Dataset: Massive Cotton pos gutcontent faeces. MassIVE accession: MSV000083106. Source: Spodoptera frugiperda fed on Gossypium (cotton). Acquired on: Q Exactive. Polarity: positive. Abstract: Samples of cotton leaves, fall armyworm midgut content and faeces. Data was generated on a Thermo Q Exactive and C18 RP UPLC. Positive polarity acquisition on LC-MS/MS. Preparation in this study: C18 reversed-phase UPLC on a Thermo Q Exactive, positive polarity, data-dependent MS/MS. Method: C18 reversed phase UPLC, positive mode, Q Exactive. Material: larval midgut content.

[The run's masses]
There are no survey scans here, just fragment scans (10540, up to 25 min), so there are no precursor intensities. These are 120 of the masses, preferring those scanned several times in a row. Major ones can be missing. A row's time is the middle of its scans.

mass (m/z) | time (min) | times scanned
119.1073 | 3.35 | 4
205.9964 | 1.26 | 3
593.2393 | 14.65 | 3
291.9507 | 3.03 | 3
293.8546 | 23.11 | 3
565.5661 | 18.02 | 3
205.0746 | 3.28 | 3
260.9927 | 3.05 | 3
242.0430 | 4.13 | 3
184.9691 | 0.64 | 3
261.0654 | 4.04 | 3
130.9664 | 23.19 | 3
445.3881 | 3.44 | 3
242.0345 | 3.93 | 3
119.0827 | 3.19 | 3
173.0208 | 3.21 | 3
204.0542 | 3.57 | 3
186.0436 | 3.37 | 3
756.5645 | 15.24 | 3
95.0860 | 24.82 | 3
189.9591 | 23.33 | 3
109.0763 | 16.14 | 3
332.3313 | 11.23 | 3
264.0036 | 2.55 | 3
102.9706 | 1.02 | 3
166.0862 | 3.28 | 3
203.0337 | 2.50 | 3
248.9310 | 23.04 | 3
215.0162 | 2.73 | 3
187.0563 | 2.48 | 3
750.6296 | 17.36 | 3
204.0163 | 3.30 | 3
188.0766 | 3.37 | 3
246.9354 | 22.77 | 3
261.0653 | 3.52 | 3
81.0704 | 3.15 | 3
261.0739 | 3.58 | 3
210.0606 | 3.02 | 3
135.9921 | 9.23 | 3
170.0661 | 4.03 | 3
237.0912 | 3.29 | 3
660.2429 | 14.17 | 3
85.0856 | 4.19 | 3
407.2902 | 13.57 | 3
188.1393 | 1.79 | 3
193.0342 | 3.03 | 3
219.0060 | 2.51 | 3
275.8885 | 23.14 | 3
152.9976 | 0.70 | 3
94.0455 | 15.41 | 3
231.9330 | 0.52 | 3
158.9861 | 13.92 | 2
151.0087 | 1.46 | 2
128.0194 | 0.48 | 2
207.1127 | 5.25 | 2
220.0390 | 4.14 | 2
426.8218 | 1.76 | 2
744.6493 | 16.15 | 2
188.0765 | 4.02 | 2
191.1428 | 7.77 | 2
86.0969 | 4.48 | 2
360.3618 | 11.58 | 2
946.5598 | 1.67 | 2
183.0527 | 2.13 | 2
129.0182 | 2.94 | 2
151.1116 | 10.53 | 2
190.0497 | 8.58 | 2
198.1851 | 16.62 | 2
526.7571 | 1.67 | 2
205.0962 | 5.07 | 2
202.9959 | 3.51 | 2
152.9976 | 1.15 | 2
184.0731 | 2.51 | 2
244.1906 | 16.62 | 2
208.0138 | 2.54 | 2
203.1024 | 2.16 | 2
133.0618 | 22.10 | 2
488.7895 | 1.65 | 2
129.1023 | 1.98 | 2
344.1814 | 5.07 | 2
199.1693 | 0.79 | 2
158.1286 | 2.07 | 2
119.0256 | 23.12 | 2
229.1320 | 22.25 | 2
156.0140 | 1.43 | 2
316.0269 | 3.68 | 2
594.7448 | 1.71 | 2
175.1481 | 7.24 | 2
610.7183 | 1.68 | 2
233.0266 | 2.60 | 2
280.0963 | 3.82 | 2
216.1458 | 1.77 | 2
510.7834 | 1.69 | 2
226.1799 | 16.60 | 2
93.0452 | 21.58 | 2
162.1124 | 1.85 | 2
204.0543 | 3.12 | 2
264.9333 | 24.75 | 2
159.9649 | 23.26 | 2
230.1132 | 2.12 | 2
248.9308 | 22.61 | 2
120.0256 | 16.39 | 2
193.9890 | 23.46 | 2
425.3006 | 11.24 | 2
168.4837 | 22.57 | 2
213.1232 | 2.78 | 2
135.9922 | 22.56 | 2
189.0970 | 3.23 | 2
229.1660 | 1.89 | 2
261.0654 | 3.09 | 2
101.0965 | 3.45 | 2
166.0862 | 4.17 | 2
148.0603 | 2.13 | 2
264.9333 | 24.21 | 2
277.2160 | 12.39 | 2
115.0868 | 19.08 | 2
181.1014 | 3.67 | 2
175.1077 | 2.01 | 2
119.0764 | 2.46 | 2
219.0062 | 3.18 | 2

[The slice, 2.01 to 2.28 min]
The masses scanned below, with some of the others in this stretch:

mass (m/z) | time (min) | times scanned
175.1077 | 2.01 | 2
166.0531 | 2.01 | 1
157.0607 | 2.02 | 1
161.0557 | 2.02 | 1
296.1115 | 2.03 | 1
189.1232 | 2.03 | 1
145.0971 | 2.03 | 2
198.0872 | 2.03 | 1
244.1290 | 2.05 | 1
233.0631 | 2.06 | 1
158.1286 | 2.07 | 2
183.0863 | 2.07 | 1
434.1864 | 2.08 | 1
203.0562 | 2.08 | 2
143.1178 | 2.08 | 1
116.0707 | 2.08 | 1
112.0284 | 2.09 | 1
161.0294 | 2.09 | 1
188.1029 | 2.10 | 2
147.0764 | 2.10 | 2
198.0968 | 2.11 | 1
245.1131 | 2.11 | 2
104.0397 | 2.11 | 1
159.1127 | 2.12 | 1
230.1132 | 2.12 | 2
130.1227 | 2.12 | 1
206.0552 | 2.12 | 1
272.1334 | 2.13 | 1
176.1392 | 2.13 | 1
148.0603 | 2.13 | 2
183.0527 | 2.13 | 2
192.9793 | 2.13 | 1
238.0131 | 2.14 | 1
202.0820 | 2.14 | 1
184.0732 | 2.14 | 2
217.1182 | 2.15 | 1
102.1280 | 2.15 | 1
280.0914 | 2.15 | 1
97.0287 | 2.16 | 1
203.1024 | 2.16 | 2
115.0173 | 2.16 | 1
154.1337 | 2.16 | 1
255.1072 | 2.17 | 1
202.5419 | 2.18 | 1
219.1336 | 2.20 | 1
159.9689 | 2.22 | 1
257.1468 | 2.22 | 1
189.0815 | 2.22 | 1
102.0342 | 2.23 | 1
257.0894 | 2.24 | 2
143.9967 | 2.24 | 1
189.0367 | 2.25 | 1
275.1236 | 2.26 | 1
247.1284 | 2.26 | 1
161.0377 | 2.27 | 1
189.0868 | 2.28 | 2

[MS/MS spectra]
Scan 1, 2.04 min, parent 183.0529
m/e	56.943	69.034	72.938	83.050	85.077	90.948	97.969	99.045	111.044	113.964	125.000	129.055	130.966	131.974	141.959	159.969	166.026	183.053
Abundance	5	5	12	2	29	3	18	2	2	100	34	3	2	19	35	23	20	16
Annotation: Ion formula C6H12KN2O2+; adduct and structure open. Another ion of the same compound would help confirm this. Much of the strong signal is not assigned to this ion.

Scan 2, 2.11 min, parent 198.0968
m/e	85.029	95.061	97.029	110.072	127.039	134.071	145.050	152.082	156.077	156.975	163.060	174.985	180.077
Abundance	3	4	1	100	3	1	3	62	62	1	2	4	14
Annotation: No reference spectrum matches. Formula: undetermined. By mass alone: 156.077 C6H10N3O2+, 152.082 C7H10N3O+.

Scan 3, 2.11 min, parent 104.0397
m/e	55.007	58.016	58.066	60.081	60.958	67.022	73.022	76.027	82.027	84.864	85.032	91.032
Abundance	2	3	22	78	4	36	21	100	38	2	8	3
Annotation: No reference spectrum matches. Formula: undetermined. By mass alone: 58.066 C3H8N+.

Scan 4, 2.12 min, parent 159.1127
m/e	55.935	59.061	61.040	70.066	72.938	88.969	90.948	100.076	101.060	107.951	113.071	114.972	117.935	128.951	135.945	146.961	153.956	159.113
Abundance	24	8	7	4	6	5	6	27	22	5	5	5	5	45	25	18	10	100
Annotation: Ion formula probably C7H15N2O2+. Another ion of the same compound would help confirm this.

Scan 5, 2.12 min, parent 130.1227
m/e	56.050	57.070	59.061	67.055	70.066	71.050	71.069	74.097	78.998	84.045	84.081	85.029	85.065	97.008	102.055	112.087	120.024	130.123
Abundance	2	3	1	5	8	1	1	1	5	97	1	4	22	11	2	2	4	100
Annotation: Ion formula probably C7H16NO+.

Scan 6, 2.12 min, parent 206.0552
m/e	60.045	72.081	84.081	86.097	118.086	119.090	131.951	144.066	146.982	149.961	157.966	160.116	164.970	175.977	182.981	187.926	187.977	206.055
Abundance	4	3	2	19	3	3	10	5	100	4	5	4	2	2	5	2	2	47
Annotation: [M+Na]+ of C5H14NO4P; a weak lead is Phosphocholine, C[N+](C)(C)CCOP(=O)([O-])O or something close to it.
Ranked candidates for C5H14NO4P [M+Na]+:
  0.25 Phosphocholine, C[N+](C)(C)CCOP(=O)([O-])O
  0.75 something else
Peaks:
  60.045: C2H6NO+ loss of C3H8NaO3P
  86.097: C5H12N+ loss of H2NaO4P
  146.982: C2H5NaO4P+ loss of C3H9N
  206.055: precursor

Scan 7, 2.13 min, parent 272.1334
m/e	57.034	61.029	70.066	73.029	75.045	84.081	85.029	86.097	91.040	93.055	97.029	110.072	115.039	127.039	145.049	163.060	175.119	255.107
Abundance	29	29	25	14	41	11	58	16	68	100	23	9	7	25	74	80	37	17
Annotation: Ion formula C9H22NO8+; adduct and structure open. Likely class: Glycerolipids.
Peaks:
  57.034: C3H5O+
  61.029: C2H5O2+
  73.029: C3H5O2+
  75.045: C3H7O2+ loss of C6H15NO6
  85.029: C4H5O2+
  91.040: C3H7O3+ loss of C6H15NO5
  93.055: C3H9O3+ loss of C6H13NO5
  97.029: C5H5O2+
  115.039: C5H7O3+
  127.039: C6H7O3+
  145.049: C6H9O4+
  163.060: C6H11O5+

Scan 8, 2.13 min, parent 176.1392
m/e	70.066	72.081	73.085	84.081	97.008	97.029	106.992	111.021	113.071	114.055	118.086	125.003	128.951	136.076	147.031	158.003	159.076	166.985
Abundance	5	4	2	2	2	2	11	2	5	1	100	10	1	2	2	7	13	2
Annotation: Ion formula C7H18N3O2+; adduct and structure open. Another ion of the same compound would help confirm this.
Peaks:
  70.066: C4H8N+ loss of C3H10N2O2
  113.071: C5H9N2O+
  118.086: C5H12NO2+ loss of C2H6N2

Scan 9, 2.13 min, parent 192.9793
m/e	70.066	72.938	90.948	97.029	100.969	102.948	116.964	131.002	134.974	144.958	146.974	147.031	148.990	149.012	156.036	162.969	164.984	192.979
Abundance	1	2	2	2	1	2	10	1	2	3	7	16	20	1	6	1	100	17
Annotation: Likely inorganic or metal-containing ion.

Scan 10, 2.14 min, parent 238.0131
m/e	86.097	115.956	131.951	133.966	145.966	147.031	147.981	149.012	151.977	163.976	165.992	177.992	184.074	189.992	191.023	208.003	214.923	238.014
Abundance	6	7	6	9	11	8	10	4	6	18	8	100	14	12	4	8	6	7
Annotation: Likely inorganic or metal-containing ion.

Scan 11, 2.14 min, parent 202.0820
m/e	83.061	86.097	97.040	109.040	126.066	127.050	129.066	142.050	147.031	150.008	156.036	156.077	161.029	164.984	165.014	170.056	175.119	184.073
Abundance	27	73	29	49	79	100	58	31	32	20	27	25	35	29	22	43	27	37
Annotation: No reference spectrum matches. Formula: undetermined. Precursor loses H2O to 184.073, CH4O to 170.056, CH2O2 to 156.077, C2H5NO2 to 127.050. By mass alone: 170.056 C6H8N3O3+, 156.077 C6H10N3O2+, 142.050 C6H8NO3+, 129.066 C5H9N2O2+, 127.050 C5H7N2O2+, 126.066 C5H8N3O+, 109.040 C5H5N2O+, 97.040 C4H5N2O+, 83.061 C4H7N2+.

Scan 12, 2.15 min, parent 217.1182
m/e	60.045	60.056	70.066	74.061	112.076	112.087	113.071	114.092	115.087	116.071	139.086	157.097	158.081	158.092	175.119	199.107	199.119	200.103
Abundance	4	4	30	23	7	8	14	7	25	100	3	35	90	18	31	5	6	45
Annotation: Ion C9H17N2O4+, likely [M+H]+ of C9H16N2O4; structure open. Likely class: Carboxylic acids and derivatives.
Ranked candidates for C9H16N2O4 [M+H]+:
  0.07 2,5-Bis(acetylamino)pentanoic acid, CC(=O)NCCCC(NC(C)=O)C(=O)O
  0.04 5-amino-2-(diacetylamino)pentanoic acid, CC(=O)N(C(C)=O)C(CCCN)C(=O)O
  0.89 something else
Peaks:
  70.066: C4H8N+ loss of C5H9NO4
  74.061: C3H8NO+ loss of C6H9NO3
  112.076: C6H10NO+ loss of C3H7NO3
  113.071: C5H9N2O+ loss of C4H8O3
  114.092: C6H12NO+ loss of C3H5NO3
  115.087: C5H11N2O+ loss of C4H6O3
  116.071: C5H10NO2+ loss of C4H7NO2
  157.097: C7H13N2O2+ loss of C2H4O2
  158.081: C7H12NO3+ loss of C2H5NO

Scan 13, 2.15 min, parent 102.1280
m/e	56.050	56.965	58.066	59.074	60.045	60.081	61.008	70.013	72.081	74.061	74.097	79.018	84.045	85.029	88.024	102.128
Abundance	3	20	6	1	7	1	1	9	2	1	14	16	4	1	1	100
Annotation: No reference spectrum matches. Formula: undetermined. Precursor loses C2H4 to 74.097. By mass alone: 74.097 C4H12N+, 72.081 C4H10N+, 60.081 C3H10N+, 58.066 C3H8N+.

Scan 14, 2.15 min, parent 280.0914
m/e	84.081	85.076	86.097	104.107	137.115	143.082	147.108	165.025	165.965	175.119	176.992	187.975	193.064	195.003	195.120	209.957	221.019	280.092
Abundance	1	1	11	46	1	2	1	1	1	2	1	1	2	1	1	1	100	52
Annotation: [M+Na]+ of C8H20NO6P: Glycero-3-phosphocholine, C[N+](C)(C)CCOP(=O)([O-])OCC(O)CO, or an isomer much like it. Likely class: Glycerophospholipids.
Ranked candidates for C8H20NO6P [M+Na]+:
  0.49 Glycero-3-phosphocholine, C[N+](C)(C)CCOP(=O)([O-])OCC(O)CO
  0.51 something else
Peaks:
  86.097: C5H12N+ loss of C3H8NaO6P
  104.107: C5H14NO+ loss of C3H6NaO5P
  221.019: C5H11NaO6P+ loss of C3H9N
  280.092: precursor

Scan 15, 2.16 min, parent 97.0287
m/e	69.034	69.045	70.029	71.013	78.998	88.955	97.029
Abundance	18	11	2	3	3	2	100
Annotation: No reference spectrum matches. Formula: undetermined. Precursor loses CO to 69.034. By mass alone: 71.013 C3H3O2+, 69.034 C4H5O+.

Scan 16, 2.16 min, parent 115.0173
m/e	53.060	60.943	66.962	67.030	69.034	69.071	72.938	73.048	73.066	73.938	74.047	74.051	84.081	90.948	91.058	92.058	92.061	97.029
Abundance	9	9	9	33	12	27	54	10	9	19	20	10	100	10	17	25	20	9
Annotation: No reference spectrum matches. Formula: undetermined.

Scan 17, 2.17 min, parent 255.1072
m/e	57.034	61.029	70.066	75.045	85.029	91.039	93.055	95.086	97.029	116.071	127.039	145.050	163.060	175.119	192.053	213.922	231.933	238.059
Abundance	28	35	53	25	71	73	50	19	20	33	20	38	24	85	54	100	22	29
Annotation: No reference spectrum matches. Formula: undetermined. Precursor loses C6H10O5 to 93.055, C6H12O6 to 75.045. By mass alone: 127.039 C6H7O3+, 116.071 C5H10NO2+, 97.029 C5H5O2+, 95.086 C7H11+, 93.055 C3H9O3+, 91.039 C3H7O3+, 85.029 C4H5O2+, 75.045 C3H7O2+, 70.066 C4H8N+, 61.029 C2H5O2+, 57.034 C3H5O+.

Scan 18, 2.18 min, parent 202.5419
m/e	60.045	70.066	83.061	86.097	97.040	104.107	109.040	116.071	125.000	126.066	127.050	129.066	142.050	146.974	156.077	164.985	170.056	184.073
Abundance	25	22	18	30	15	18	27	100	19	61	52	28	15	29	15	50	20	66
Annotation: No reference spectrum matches. Formula: undetermined.

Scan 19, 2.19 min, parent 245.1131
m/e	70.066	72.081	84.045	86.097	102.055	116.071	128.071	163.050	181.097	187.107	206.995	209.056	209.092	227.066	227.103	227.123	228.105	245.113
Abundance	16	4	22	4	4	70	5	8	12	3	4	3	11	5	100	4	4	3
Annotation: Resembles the [M+H]+ spectrum of gamma-Glutamylhydroxyproline (NC(CCC(=O)N1CC(O)CC1C(=O)O)C(=O)O, m/z 261.1081); the precursor differs by -O. Likely C10H16N2O5, observed as [M+H]+. Treat the relationship as a lead only.
Peaks:
  70.066: C4H8N+ loss of C6H9NO5
  84.045: C4H6NO+ loss of C6H11NO4
  102.055: C4H8NO2+ loss of C6H9NO3
  116.071: C5H10NO2+ loss of C5H7NO3
  128.071: C6H10NO2+ loss of C4H7NO3
  181.097: C9H13N2O2+ loss of CH2O2 + H2O
  209.092: C10H13N2O3+ loss of 2 H2O
  227.103: C10H15N2O4+ loss of H2O
  245.113: precursor

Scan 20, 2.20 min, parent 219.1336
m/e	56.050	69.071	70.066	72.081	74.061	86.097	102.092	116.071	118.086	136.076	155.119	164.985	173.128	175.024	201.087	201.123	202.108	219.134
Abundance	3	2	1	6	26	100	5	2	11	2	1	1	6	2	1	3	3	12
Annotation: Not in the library, but it fragments like gamma-Glutamyl-2-aminobutyric acid (CCC(NC(=O)CCC(N)C(=O)O)C(=O)O) offset by -13.9793 = +H2 -O. Formula C9H18N2O4, [M+H]+. Probably a carbonyl reduced to CH2; the site is not known. Treat the relationship as a lead only.
Peaks:
  56.050: C3H6N+ loss of C6H13NO4
  69.071: C5H9+ loss of C4H10N2O4
  70.066: C4H8N+ loss of C5H11NO4
  72.081: C4H10N+ loss of C5H9NO4
  74.061: C3H8NO+ loss of C6H11NO3
  86.097: C5H12N+ loss of C4H7NO4
  102.092: C5H12NO+ loss of C4H7NO3
  116.071: C5H10NO2+ loss of C4H9NO2
  118.086: C5H12NO2+ loss of C4H7NO2
  173.128: C8H17N2O2+ loss of CH2O2
  219.134: precursor

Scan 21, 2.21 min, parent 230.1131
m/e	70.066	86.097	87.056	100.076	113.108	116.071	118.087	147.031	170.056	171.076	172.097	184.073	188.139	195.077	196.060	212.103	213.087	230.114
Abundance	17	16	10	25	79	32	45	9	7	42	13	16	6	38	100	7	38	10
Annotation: Ion C9H16N3O4+, likely [M+H]+ of C9H15N3O4; structure open. Likely class: Carboxylic acids and derivatives.
Ranked candidates for C9H15N3O4 [M+H]+:
  0.21 asparagylproline, NC(=O)CC(N)C(=O)N1CCCC1C(=O)O
  0.79 something else
Peaks:
  70.066: C4H8N+ loss of C5H8N2O4
  86.097: C5H12N+ loss of C4H4N2O4
  87.056: C3H7N2O+ loss of C6H9NO3
  100.076: C5H10NO+ loss of C4H6N2O3
  113.108: C6H13N2+ loss of C3H3NO4
  116.071: C5H10NO2+ loss of C4H6N2O2
  118.087: C5H12NO2+ loss of C4H4N2O2
  170.056: C6H8N3O3+ loss of C3H8O
  171.076: C7H11N2O3+ loss of C2H5NO
  172.097: C8H14NO3+ loss of CH2N2O
  195.077: C9H11N2O3+ loss of H2O + NH3
  212.103: C9H14N3O3+ loss of H2O
  213.087: C9H13N2O4+ loss of NH3
  230.114: precursor

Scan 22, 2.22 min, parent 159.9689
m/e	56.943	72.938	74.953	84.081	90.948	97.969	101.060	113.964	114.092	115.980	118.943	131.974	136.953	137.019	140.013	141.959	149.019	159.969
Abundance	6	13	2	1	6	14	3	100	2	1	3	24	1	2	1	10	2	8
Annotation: Likely inorganic or metal-containing ion.

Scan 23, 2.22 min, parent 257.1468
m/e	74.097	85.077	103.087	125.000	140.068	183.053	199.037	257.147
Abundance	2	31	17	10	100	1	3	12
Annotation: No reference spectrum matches. Formula: undetermined. By mass alone: 103.087 C4H11N2O+, 85.077 C4H9N2+.

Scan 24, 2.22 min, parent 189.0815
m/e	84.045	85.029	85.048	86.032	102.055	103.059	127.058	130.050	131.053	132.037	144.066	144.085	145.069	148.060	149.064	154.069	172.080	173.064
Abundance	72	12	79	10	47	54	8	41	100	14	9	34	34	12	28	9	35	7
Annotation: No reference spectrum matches. Formula: undetermined. By mass alone: 84.045 C4H6NO+.

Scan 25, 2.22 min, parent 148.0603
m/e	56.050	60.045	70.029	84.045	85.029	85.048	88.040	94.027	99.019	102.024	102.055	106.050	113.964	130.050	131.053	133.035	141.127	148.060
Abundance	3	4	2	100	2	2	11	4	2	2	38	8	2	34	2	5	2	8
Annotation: [M+H]+, C5H9NO4, NC(CCC(=O)O)C(=O)O, glutamic acid [level 2]. Class: Organic acids and derivatives / Carboxylic acids and derivatives.
Peaks:
  56.050: C3H6N+ loss of C2H4O4
  84.045: C4H6NO+ loss of CH2O2 + H2O
  85.029: C4H5O2+ loss of CH5NO2
  102.055: C4H8NO2+ loss of CH2O2
  130.050: C5H8NO3+ loss of H2O
  148.060: precursor

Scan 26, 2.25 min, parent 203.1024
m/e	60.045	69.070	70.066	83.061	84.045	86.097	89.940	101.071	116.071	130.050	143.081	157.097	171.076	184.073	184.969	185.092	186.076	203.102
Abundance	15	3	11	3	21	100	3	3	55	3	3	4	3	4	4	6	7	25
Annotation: Ion C8H15N2O4+, likely [M+H]+ of C8H14N2O4; structure open. Likely class: Carboxylic acids and derivatives.
Ranked candidates for C8H14N2O4 [M+H]+:
  0.29 Ser-Pro, NC(CO)C(=O)N1CCCC1C(=O)O
  0.03 NC(CC(=O)O)C(=O)N1CCCC1O
  0.68 something else
Peaks:
  60.045: C2H6NO+ loss of C6H9NO3
  70.066: C4H8N+ loss of C4H7NO4
  84.045: C4H6NO+ loss of C4H9NO3
  86.097: C5H12N+ loss of C3H3NO4
  116.071: C5H10NO2+ loss of C3H5NO2
  185.092: C8H13N2O3+ loss of H2O
  186.076: C8H12NO4+ loss of NH3
  203.102: precursor

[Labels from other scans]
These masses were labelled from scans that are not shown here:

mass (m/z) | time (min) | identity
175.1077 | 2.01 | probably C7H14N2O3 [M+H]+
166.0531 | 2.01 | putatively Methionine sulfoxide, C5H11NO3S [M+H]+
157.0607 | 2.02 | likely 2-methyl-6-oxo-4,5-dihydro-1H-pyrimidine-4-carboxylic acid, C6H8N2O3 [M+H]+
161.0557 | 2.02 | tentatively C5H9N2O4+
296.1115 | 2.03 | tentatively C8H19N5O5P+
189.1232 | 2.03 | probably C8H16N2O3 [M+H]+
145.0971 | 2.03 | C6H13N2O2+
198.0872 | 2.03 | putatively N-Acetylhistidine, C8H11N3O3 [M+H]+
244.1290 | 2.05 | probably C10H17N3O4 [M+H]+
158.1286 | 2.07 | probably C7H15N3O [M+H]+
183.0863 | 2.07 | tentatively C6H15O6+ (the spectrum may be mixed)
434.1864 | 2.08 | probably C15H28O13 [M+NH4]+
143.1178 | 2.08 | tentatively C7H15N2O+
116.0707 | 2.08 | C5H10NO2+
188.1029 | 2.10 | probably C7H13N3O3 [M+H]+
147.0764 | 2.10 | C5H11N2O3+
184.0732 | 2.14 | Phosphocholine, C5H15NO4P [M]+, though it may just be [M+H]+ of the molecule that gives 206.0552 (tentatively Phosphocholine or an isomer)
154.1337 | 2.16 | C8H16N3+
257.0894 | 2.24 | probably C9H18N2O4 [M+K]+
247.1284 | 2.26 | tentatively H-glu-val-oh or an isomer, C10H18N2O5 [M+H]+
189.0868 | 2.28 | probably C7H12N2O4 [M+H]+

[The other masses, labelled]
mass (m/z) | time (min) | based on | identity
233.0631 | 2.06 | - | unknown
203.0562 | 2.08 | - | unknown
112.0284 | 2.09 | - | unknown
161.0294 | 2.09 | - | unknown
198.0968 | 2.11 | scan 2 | unknown
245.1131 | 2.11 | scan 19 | probably C10H16N2O5 [M+H]+
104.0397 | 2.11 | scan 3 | unknown
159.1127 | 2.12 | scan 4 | tentatively C7H15N2O2+
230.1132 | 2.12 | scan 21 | probably C9H15N3O4 [M+H]+
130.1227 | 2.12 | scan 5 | tentatively C7H16NO+
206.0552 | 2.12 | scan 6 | tentatively Phosphocholine or an isomer, C5H14NO4P [M+Na]+
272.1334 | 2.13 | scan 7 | C9H22NO8+
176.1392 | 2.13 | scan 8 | probably C7H18N3O2+
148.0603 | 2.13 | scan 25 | putatively glutamic acid, C5H9NO4 [M+H]+
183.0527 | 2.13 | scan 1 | probably C6H12KN2O2+ (the spectrum may be mixed)
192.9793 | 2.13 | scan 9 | probably an inorganic or metal-containing ion
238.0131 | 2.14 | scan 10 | probably an inorganic or metal-containing ion
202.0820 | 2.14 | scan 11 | unknown
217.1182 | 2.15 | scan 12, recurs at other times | probably C9H16N2O4 [M+H]+ (perhaps background, or a peak's tail)
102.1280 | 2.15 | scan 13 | unknown
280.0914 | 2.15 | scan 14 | Glycero-3-phosphocholine or an isomer, C8H20NO6P [M+Na]+
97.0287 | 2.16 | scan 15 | unknown
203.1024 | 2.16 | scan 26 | probably C8H14N2O4 [M+H]+
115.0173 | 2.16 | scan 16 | unknown
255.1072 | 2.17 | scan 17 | unknown
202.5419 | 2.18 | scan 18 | unknown
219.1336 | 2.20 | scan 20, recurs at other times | probably C9H18N2O4 [M+H]+ (perhaps background, or a peak's tail)
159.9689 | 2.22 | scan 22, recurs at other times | probably an inorganic or metal-containing ion (perhaps background, or a peak's tail)
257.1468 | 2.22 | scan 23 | unknown
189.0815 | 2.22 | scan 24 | unknown
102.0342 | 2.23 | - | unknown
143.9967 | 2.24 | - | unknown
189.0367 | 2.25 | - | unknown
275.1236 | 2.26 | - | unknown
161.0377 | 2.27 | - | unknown